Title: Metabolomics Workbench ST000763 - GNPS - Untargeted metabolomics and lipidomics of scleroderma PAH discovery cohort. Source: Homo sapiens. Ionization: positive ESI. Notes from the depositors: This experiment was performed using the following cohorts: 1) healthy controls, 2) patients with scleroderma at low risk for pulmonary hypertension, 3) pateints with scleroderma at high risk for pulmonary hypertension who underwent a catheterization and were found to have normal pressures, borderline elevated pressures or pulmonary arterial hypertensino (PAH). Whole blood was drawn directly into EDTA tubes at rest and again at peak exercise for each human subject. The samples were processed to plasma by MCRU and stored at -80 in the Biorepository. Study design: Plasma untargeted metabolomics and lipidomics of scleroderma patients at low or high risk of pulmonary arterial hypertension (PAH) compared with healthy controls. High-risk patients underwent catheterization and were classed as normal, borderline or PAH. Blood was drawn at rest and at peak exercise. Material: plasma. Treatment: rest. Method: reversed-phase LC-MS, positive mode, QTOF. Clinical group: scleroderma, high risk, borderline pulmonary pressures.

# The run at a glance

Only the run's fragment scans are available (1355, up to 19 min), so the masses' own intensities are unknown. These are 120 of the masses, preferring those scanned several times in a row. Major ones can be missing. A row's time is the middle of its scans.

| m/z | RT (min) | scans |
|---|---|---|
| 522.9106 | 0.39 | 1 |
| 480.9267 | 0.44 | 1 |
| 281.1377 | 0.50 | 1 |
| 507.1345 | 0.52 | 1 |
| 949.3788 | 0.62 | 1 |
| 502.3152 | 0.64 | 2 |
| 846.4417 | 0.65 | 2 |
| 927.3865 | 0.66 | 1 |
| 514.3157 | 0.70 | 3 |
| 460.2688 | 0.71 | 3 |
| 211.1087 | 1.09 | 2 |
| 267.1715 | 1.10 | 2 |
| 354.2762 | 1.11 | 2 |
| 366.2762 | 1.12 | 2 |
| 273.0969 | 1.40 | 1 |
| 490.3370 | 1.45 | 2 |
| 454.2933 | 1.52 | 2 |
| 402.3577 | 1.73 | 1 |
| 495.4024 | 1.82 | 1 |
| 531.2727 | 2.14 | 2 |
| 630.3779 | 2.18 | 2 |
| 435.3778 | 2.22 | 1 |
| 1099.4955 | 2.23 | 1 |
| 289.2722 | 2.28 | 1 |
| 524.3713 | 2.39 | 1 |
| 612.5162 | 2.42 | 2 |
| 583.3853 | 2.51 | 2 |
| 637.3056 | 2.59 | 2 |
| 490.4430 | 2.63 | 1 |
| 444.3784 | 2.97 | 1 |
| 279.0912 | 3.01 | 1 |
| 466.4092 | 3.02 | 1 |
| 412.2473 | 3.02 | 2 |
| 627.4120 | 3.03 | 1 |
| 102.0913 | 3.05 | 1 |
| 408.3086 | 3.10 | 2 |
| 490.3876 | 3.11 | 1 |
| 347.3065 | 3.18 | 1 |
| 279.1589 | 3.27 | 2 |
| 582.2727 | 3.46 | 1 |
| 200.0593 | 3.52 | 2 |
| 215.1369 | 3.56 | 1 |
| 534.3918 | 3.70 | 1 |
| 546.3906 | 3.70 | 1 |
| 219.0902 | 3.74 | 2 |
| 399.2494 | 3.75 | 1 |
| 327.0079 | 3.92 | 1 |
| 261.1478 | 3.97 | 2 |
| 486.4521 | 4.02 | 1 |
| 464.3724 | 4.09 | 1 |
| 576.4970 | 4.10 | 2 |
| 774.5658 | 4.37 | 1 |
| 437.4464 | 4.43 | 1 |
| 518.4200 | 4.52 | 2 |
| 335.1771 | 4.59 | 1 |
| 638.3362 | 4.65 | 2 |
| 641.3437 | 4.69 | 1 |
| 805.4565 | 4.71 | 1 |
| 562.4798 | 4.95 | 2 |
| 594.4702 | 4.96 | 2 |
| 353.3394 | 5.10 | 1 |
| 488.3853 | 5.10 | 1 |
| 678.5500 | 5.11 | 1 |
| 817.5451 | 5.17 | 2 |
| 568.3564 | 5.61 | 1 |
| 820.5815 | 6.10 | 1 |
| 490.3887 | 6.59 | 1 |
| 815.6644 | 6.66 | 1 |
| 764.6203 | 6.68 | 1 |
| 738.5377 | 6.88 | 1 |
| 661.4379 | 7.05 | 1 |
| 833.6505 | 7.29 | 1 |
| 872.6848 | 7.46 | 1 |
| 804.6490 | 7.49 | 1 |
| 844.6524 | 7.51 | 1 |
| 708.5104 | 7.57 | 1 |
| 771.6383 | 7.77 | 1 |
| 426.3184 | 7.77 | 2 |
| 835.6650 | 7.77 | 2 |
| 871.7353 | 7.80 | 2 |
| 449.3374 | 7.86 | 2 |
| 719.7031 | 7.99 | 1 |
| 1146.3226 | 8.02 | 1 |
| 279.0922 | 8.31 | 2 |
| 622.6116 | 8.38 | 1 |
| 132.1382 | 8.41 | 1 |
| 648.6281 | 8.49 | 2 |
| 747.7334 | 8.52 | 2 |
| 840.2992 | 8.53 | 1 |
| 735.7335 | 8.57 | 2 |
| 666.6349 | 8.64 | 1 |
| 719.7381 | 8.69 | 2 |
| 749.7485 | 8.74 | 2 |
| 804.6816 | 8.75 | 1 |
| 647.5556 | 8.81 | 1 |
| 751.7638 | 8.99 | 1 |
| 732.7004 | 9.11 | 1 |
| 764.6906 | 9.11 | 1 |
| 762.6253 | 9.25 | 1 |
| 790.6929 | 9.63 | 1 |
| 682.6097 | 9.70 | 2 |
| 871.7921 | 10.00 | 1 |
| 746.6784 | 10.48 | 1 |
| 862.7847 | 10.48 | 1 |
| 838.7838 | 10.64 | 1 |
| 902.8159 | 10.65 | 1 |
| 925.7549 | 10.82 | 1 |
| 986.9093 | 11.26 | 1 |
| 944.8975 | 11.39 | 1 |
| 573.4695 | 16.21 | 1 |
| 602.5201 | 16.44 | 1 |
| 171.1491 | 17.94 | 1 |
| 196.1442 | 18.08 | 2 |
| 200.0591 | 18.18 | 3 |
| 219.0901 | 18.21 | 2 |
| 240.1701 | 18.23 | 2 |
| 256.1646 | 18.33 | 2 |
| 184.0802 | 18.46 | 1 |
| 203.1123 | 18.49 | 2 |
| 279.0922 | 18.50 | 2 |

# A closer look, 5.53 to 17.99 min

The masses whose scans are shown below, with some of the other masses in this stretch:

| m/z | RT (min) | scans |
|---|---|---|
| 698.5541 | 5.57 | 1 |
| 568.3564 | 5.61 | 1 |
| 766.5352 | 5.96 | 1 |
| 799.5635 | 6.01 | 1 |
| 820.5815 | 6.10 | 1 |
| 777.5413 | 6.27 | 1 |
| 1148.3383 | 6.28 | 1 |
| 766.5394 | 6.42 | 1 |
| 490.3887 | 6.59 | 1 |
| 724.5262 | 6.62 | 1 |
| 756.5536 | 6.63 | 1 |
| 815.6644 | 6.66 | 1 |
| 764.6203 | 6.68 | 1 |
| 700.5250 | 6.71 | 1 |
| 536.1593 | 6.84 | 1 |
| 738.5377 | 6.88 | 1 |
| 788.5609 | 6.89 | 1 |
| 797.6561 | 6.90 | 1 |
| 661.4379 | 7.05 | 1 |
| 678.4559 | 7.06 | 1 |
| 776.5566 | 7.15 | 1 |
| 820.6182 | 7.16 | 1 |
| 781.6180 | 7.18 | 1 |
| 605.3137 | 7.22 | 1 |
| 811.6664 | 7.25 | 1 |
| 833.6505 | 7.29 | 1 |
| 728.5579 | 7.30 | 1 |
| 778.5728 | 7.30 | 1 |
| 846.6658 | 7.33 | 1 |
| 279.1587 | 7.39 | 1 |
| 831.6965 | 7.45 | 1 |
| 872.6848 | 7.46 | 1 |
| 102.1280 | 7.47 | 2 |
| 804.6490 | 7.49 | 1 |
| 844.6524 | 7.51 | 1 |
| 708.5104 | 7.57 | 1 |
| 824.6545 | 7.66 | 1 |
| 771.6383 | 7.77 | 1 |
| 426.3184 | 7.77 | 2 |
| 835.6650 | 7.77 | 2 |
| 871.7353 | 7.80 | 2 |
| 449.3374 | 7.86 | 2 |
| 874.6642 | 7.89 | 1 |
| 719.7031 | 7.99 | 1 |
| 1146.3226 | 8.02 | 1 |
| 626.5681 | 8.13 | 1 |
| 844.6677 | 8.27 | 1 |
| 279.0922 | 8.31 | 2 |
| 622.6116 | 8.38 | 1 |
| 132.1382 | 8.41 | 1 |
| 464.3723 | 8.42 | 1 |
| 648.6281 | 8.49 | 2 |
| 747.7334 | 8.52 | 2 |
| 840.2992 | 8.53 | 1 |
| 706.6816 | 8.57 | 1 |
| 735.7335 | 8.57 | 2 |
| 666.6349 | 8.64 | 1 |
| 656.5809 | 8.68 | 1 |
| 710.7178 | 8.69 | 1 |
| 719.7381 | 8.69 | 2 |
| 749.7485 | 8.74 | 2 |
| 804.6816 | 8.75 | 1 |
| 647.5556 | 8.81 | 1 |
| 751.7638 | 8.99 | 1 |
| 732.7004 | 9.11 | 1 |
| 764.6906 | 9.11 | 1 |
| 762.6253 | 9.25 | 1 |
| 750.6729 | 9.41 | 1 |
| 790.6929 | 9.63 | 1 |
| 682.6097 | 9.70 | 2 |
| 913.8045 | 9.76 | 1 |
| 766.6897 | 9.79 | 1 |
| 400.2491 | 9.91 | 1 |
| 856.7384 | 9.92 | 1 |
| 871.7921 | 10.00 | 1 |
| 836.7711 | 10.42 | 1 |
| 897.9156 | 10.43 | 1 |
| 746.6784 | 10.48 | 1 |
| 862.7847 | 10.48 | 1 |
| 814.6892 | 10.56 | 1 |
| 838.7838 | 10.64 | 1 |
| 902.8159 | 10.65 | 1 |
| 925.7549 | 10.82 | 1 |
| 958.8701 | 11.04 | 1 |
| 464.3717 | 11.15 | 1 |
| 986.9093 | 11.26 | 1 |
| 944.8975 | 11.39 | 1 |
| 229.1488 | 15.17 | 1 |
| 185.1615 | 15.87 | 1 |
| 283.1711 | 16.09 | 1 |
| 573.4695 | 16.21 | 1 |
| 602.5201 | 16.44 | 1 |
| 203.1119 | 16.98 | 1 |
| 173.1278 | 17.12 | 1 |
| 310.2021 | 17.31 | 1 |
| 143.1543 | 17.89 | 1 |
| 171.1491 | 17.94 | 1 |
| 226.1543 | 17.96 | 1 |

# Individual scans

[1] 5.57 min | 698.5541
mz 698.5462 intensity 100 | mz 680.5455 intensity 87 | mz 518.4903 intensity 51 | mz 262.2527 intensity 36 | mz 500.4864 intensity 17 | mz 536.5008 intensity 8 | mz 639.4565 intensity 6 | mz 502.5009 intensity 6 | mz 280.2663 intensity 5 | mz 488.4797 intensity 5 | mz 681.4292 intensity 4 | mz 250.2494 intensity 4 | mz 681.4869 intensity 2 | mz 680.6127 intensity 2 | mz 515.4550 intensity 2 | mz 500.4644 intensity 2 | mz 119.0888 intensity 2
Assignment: Losses: H2O (water) to 680.5455. Level 3: C40H75NO8 | [M+H]+ | HexCer 18:2;O2/16:0 or isomer.

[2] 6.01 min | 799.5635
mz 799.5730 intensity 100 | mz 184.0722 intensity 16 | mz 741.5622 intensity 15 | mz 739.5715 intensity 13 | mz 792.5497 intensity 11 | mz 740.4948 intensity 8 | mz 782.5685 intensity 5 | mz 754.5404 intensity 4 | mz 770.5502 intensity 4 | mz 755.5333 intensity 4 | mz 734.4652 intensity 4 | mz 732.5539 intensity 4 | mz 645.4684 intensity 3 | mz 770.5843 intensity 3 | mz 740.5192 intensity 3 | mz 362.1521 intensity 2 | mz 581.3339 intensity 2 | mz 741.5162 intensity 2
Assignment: A weak lead: PC 36:4;O, C44H80NO9P, [M+H]+. What was isolated is the M+1 isotope of that ion. Confidence 0.57.

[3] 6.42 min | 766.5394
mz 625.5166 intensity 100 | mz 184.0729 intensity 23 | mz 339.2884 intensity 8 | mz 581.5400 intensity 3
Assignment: Fragments: 339.2884 C21H39O3+, 184.0729 C5H15NO4P+. Composition C43H77NO8P+; not identified further.

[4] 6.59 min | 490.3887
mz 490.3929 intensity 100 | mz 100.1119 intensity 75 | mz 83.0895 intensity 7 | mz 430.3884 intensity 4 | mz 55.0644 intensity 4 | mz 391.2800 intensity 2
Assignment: Ion C30H52NO4+, likely [M+H]+ of C30H51NO4; structure open. Confidence 0.87.

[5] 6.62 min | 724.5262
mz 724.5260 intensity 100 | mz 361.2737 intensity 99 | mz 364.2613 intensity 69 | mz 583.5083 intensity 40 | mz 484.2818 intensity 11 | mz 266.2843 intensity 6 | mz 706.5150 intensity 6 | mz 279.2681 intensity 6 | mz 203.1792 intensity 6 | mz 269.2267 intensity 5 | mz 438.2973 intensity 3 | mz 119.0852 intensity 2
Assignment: Assigned product ions: 706.5150 C41H73NO6P+, 583.5083 C39H67O3+, 484.2818 C25H43NO6P+, 361.2737 C23H37O3+, 279.2681 C19H35O+, 266.2843 C18H36N+. A weak lead: PE O-36:5, C41H74NO7P, [M+H]+. Confidence 0.59.

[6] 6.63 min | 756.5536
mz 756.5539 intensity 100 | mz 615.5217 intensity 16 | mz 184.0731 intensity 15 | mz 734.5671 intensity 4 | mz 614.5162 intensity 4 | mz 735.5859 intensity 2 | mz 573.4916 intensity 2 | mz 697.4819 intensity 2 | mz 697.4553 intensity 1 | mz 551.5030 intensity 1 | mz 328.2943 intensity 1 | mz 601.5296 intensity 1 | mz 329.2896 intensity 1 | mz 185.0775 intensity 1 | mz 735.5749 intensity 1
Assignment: Fragment formulas: 697.4819 C39H70O8P+, 614.5162 C39H68NO4+, 551.5030 C35H67O4+, 184.0731 C5H15NO4P+. Tentative composition C42H79NO8P+.

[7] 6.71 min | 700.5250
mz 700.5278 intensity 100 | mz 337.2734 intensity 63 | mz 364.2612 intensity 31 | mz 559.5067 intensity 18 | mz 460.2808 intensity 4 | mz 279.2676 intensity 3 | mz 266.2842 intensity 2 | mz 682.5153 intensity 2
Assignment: Fragment formulas: 559.5067 C37H67O3+, 460.2808 C23H43NO6P+, 364.2612 C18H39NO4P+, 337.2734 C21H37O3+. A weak lead: PE O-34:3, C39H74NO7P, [M+H]+. Confidence 0.58.

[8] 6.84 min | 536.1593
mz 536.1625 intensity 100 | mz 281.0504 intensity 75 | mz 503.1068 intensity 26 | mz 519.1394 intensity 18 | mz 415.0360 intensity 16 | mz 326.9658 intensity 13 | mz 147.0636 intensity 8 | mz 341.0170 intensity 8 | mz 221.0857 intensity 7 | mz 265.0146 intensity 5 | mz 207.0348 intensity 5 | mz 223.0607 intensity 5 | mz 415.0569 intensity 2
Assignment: Reads as siloxane background ion. Confidence 0.95.

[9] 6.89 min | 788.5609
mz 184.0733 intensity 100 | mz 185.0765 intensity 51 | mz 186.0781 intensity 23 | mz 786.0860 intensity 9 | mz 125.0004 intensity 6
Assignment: Assigned product ions: 184.0733 C5H15NO4P+, 125.0004 C2H6O4P+. [M+H]+ of PC O-38:8, C46H78NO7P (rule-based lipid annotation). Only the total of carbons and double bonds is known.

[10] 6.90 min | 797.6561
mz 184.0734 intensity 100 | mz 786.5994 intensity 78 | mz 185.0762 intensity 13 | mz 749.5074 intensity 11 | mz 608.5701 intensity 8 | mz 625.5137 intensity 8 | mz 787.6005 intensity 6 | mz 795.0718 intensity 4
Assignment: Composition C46H90N2O6P+; not identified further.

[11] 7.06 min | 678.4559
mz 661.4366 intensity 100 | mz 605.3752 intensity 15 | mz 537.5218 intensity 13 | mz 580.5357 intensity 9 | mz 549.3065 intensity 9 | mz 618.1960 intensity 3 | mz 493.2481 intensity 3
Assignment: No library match. Candidate ion formulas, none certain: C35H68NO9S+ 0.09.

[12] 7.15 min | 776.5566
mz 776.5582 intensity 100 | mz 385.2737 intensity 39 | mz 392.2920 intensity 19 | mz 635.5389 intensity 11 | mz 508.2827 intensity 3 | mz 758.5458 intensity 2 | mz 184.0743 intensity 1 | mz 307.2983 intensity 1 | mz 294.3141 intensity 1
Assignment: Fragments: 508.2827 C27H43NO6P+, 392.2920 C20H43NO4P+. A weak lead: PE O-40:7, C45H78NO7P, [M+H]+. Confidence 0.51.

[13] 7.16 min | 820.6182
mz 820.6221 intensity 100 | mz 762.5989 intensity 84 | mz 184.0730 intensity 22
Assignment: Tentative composition C48H87NO7P+. A better scan would help confirm this.

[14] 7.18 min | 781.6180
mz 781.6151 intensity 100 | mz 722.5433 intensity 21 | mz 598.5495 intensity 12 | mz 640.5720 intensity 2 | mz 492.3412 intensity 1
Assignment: Ion C43H87N2NaO6P+, likely [M+Na]+ of C43H87N2O6P; structure open. Confidence 0.96.

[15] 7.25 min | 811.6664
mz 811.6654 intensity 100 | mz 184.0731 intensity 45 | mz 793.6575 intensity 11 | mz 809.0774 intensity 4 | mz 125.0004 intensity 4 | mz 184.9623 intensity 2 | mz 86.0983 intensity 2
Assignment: Assigned ions: 793.6575 C47H90N2O5P+, 184.0731 C5H15NO4P+, 125.0004 C2H6O4P+. SM 42:3;O2, C47H91N2O6P, [M+H]+; sphingomyelin by its class-specific fragments.

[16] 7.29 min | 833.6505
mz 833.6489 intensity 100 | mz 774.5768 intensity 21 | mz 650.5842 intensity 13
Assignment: Comes out with scan 15, and the two masses fit one molecule, C47H91N2O6P, as [M+H]+ there and [M+Na]+ here. Lipid SM 42:3;O2 (C47H91N2O6P, [M+Na]+); chains and positions are not fixed. Confidence 1.00.

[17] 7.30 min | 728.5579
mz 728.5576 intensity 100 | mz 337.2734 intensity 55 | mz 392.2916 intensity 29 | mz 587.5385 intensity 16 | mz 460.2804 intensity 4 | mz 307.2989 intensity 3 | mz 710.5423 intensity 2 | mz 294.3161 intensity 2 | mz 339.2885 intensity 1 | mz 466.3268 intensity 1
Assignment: Assigned ions: 587.5385 C39H71O3+, 460.2804 C23H43NO6P+, 392.2916 C20H43NO4P+, 337.2734 C21H37O3+. A weak lead: PE O-36:3, C41H78NO7P, [M+H]+. Confidence 0.52.

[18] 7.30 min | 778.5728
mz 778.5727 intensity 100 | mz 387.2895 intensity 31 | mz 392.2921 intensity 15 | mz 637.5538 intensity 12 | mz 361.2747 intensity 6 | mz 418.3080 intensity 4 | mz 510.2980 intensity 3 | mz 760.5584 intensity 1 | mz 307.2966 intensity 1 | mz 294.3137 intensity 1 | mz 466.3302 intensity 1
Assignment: A weak lead: PE O-40:6, C45H80NO7P, [M+H]+. Confidence 0.55.

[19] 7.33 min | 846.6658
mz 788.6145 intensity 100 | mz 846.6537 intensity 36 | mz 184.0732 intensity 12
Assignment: Tentative composition C46H93N3O8P+. Another ion of the same compound would help confirm this. Confidence 0.54.

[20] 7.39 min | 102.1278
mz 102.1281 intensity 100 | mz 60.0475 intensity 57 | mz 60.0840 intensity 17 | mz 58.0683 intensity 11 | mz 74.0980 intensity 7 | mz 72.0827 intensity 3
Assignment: Tentative composition C6H16N+.

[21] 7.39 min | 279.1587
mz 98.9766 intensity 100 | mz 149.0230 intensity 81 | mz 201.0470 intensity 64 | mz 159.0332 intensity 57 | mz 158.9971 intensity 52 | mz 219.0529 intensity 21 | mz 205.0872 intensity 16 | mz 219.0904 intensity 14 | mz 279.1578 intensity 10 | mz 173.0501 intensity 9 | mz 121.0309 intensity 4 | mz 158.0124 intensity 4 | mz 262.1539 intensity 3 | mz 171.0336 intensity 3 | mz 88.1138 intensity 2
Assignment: Likely calcium adduct ion: CaC10H27N2O4+. Confidence 0.73.

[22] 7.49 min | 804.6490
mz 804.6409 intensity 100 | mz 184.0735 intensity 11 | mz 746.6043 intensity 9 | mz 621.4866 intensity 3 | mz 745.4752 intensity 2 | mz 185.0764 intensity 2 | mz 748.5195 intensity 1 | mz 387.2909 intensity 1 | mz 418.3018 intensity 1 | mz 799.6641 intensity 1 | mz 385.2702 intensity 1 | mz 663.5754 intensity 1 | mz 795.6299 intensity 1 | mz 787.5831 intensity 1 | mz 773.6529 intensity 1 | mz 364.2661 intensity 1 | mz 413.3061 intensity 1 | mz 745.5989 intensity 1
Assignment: Level 3: PC 37:0 | C45H90NO8P | [M+H]+.

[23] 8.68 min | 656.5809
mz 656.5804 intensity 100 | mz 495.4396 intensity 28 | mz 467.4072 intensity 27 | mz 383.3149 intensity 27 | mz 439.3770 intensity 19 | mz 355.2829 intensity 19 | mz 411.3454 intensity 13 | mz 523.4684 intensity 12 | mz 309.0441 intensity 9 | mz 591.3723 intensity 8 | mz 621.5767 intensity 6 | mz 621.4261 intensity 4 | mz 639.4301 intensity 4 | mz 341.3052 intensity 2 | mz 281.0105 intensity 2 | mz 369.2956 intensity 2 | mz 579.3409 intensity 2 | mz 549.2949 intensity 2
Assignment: Fragment formulas: 495.4396 C31H59O4+, 467.4072 C29H55O4+, 383.3149 C23H43O4+. Composition C39H78NO6+; not identified further. Confidence 1.00. Class: Glycerolipids.

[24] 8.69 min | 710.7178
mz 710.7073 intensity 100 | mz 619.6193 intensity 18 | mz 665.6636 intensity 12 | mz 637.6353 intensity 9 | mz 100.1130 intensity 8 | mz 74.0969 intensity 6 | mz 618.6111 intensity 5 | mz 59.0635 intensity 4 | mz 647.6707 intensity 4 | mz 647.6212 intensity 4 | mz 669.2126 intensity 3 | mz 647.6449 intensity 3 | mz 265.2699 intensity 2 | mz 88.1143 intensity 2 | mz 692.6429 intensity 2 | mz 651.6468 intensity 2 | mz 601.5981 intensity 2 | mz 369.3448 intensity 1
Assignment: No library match. No confident formula. Losses from the precursor: C2H7N to 665.6636, C3H9N to 651.6468. Low-mass fragments fit 100.1130 C6H14N+, 74.0969 C4H12N+.

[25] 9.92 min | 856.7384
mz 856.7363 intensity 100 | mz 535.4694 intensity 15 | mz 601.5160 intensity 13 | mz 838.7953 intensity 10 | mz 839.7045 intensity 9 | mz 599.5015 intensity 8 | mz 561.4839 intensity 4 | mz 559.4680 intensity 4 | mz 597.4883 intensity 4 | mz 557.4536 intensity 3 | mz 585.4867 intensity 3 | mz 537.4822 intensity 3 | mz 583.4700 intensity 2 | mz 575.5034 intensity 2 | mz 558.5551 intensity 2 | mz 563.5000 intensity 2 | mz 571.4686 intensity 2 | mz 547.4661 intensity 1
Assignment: Assigned ions: 601.5160 C39H69O4+, 535.4694 C34H63O4+. Composition C54H98NO6+; not identified further. Confidence 1.00. Class: Glycerolipids.

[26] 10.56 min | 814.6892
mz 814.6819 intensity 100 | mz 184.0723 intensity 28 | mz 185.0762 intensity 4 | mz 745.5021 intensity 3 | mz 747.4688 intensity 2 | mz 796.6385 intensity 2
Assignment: Probably SM 42:2;O2, C47H93N2O6P, as [M+H]+. What was isolated is the M+1 isotope of that ion. Confidence 0.75.

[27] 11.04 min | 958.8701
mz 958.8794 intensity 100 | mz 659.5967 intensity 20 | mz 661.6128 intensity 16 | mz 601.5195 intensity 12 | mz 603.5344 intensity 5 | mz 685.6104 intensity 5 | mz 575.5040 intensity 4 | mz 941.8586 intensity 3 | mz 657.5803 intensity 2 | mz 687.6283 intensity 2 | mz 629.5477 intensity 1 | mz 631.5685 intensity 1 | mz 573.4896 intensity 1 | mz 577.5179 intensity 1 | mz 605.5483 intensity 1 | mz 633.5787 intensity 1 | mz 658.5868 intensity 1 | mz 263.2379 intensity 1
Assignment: Tentative composition C61H116NO6+.

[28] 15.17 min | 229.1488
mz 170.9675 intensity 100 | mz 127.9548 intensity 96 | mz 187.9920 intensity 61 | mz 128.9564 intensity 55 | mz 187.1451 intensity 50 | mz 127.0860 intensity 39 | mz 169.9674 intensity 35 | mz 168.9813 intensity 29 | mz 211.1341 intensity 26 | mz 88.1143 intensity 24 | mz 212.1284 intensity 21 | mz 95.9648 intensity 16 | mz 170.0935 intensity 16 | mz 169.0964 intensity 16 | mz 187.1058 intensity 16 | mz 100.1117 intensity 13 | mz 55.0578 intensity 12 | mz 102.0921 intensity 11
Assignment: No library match. No confident formula. Low-mass fragments fit 100.1117 C6H14N+.

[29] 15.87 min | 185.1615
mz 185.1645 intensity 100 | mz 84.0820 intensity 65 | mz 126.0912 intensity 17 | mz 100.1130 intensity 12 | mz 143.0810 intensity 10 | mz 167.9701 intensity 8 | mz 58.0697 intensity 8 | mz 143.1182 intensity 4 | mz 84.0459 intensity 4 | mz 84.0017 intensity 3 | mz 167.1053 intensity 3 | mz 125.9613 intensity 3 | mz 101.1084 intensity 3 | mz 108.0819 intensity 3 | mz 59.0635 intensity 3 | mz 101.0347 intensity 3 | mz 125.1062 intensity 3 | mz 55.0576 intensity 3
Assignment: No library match. No confident formula.

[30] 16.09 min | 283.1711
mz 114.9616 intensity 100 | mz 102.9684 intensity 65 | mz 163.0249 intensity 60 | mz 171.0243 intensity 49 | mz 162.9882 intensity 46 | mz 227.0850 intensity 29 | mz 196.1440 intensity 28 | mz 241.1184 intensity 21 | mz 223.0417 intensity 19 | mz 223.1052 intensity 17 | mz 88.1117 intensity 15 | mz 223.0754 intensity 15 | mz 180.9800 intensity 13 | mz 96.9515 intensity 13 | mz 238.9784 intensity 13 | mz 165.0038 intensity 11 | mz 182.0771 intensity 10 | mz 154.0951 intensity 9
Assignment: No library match. No confident formula.

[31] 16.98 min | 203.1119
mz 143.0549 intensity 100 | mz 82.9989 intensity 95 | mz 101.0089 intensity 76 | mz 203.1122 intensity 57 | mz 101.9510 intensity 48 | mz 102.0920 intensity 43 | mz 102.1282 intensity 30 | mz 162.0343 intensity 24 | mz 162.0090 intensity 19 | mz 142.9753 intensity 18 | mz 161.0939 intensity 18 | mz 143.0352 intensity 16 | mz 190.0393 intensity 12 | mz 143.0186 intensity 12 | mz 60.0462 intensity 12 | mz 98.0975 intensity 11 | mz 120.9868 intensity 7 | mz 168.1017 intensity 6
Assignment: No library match. No confident formula.

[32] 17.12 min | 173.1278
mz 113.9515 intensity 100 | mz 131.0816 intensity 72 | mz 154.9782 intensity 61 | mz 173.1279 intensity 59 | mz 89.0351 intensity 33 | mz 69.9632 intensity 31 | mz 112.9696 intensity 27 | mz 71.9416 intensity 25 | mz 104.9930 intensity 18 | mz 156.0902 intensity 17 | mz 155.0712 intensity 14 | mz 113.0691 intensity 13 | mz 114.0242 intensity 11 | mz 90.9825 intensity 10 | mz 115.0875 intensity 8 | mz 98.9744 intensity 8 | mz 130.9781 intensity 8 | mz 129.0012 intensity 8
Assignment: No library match. No confident formula. Losses from the precursor: C3H6 to 131.0816. Low-mass fragments fit 131.0816 C5H11N2O2+, 115.0875 C5H11N2O+.

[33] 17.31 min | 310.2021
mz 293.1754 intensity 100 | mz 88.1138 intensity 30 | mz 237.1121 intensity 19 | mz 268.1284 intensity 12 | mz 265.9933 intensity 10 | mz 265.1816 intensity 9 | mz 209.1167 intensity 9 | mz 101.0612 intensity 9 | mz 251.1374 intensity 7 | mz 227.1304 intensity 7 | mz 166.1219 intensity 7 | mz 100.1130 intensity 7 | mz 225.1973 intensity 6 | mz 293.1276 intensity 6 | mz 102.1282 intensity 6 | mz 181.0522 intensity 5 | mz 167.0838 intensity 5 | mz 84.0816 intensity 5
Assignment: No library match. Candidate ion formulas, none certain: C17H28NO4+ 0.82. Losses from the precursor: NH3 to 293.1754. Low-mass fragments fit 102.1282 C6H16N+, 100.1130 C6H14N+.

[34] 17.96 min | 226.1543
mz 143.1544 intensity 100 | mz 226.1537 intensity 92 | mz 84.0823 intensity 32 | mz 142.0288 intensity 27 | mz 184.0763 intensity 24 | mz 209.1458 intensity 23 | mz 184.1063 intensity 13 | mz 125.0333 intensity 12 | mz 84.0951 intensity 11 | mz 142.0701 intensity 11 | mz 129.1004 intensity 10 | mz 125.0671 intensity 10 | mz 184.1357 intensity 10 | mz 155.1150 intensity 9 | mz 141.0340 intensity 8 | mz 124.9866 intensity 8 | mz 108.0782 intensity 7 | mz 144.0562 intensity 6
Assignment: Tentative composition C11H20N3O2+. The call may need more than this one scan.

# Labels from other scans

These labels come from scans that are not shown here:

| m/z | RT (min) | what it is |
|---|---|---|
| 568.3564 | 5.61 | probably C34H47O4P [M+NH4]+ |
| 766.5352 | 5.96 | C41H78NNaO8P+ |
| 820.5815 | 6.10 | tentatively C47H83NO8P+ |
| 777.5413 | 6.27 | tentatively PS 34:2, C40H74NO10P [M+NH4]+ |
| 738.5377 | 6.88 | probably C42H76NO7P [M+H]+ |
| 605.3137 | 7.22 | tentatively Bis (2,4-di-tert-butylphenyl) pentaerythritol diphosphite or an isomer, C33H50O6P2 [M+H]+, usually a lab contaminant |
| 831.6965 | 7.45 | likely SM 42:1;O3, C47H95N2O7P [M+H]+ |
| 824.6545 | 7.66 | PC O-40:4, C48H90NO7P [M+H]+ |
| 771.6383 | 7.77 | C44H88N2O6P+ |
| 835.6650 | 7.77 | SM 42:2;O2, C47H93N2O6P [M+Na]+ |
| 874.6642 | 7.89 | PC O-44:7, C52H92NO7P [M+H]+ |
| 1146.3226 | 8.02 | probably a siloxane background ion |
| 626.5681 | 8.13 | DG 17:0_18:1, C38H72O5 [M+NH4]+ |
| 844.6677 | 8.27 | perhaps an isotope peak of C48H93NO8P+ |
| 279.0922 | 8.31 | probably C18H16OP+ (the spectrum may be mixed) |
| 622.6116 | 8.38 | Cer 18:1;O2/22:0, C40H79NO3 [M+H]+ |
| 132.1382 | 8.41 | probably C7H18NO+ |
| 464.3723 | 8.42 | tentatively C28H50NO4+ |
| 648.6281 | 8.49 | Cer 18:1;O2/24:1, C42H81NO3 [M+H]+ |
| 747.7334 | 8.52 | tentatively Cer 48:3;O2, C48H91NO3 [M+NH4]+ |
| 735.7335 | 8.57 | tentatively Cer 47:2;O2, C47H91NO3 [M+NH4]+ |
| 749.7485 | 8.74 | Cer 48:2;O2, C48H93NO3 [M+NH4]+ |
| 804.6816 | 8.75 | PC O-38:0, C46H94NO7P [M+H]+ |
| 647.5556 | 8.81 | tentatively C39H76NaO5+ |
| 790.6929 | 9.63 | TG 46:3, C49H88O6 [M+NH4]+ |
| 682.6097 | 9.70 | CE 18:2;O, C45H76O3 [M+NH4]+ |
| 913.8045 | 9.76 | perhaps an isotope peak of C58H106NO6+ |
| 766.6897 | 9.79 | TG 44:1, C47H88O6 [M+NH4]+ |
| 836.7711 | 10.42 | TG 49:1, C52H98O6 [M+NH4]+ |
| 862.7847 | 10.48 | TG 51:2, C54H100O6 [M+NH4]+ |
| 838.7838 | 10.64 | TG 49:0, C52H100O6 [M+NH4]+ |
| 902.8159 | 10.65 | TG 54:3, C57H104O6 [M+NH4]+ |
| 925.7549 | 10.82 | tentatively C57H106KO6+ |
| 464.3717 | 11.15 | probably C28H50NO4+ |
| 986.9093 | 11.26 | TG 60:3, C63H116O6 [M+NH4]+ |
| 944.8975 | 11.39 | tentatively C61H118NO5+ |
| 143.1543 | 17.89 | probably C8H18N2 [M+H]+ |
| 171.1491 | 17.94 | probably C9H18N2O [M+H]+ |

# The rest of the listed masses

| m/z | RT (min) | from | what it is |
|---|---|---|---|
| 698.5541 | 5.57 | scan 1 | tentatively HexCer 18:2;O2/16:0 or an isomer, C40H75NO8 [M+H]+ |
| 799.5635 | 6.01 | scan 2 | perhaps an isotope peak of C44H81NO9P+ |
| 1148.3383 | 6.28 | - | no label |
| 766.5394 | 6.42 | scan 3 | probably C43H77NO8P+ |
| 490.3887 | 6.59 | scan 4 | probably C30H51NO4 [M+H]+ |
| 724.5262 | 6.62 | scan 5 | tentatively PE O-36:5, C41H74NO7P [M+H]+ |
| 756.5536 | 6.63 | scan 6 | tentatively C42H79NO8P+ |
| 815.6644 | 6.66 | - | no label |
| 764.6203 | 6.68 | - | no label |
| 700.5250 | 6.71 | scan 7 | tentatively PE O-34:3, C39H74NO7P [M+H]+ |
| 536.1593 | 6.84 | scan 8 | probably a siloxane background ion |
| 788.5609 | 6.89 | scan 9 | PC O-38:8, C46H78NO7P [M+H]+ |
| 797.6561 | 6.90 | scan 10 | probably C46H90N2O6P+ |
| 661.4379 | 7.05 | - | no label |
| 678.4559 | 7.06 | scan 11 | no label |
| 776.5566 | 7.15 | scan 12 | tentatively PE O-40:7, C45H78NO7P [M+H]+ |
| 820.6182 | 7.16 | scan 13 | tentatively C48H87NO7P+ |
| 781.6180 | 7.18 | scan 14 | probably C43H87N2O6P [M+Na]+ |
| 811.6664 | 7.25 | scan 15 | SM 42:3;O2, C47H91N2O6P [M+H]+ |
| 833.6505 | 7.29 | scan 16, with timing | probably [M+Na]+ of the molecule that gives 811.6664 (SM 42:3;O2) |
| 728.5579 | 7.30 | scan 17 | tentatively PE O-36:3, C41H78NO7P [M+H]+ |
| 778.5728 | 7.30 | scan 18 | tentatively PE O-40:6, C45H80NO7P [M+H]+ |
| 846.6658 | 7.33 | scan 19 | tentatively C46H93N3O8P+ |
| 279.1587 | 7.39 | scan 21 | probably a calcium adduct ion |
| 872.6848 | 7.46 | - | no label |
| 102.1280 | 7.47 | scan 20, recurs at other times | tentatively C6H16N+ (perhaps background, or a peak's tail) |
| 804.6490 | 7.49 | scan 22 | PC 37:0, C45H90NO8P [M+H]+ |
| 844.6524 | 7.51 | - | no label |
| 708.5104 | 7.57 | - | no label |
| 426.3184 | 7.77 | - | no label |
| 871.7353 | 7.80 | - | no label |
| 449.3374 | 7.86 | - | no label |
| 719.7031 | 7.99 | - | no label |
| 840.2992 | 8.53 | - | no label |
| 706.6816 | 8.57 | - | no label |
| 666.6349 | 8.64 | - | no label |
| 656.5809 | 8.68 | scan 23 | C39H78NO6+ |
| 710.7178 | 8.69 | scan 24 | no label |
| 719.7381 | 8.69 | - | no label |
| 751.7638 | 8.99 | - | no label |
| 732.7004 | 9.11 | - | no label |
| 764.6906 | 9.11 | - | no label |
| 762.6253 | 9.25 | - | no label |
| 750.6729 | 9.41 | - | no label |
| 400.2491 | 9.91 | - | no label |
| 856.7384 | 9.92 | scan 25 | C54H98NO6+ |
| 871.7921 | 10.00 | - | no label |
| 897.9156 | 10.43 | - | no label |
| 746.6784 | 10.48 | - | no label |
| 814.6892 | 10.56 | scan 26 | perhaps an isotope peak of C47H94N2O6P+ |
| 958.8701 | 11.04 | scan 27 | tentatively C61H116NO6+ |
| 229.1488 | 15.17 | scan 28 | no label |
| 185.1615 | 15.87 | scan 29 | no label |
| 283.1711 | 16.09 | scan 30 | no label |
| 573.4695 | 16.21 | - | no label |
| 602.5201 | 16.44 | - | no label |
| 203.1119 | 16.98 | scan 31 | no label |
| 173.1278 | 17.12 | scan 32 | no label |
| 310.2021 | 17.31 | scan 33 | no label |
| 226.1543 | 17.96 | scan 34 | tentatively C11H20N3O2+ |

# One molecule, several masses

- At 7.25 min, 2 masses probably come from one molecule, SM 42:3;O2 (C47H91N2O6P): 811.6664 [M+H]+ and 833.6505 [M+Na]+.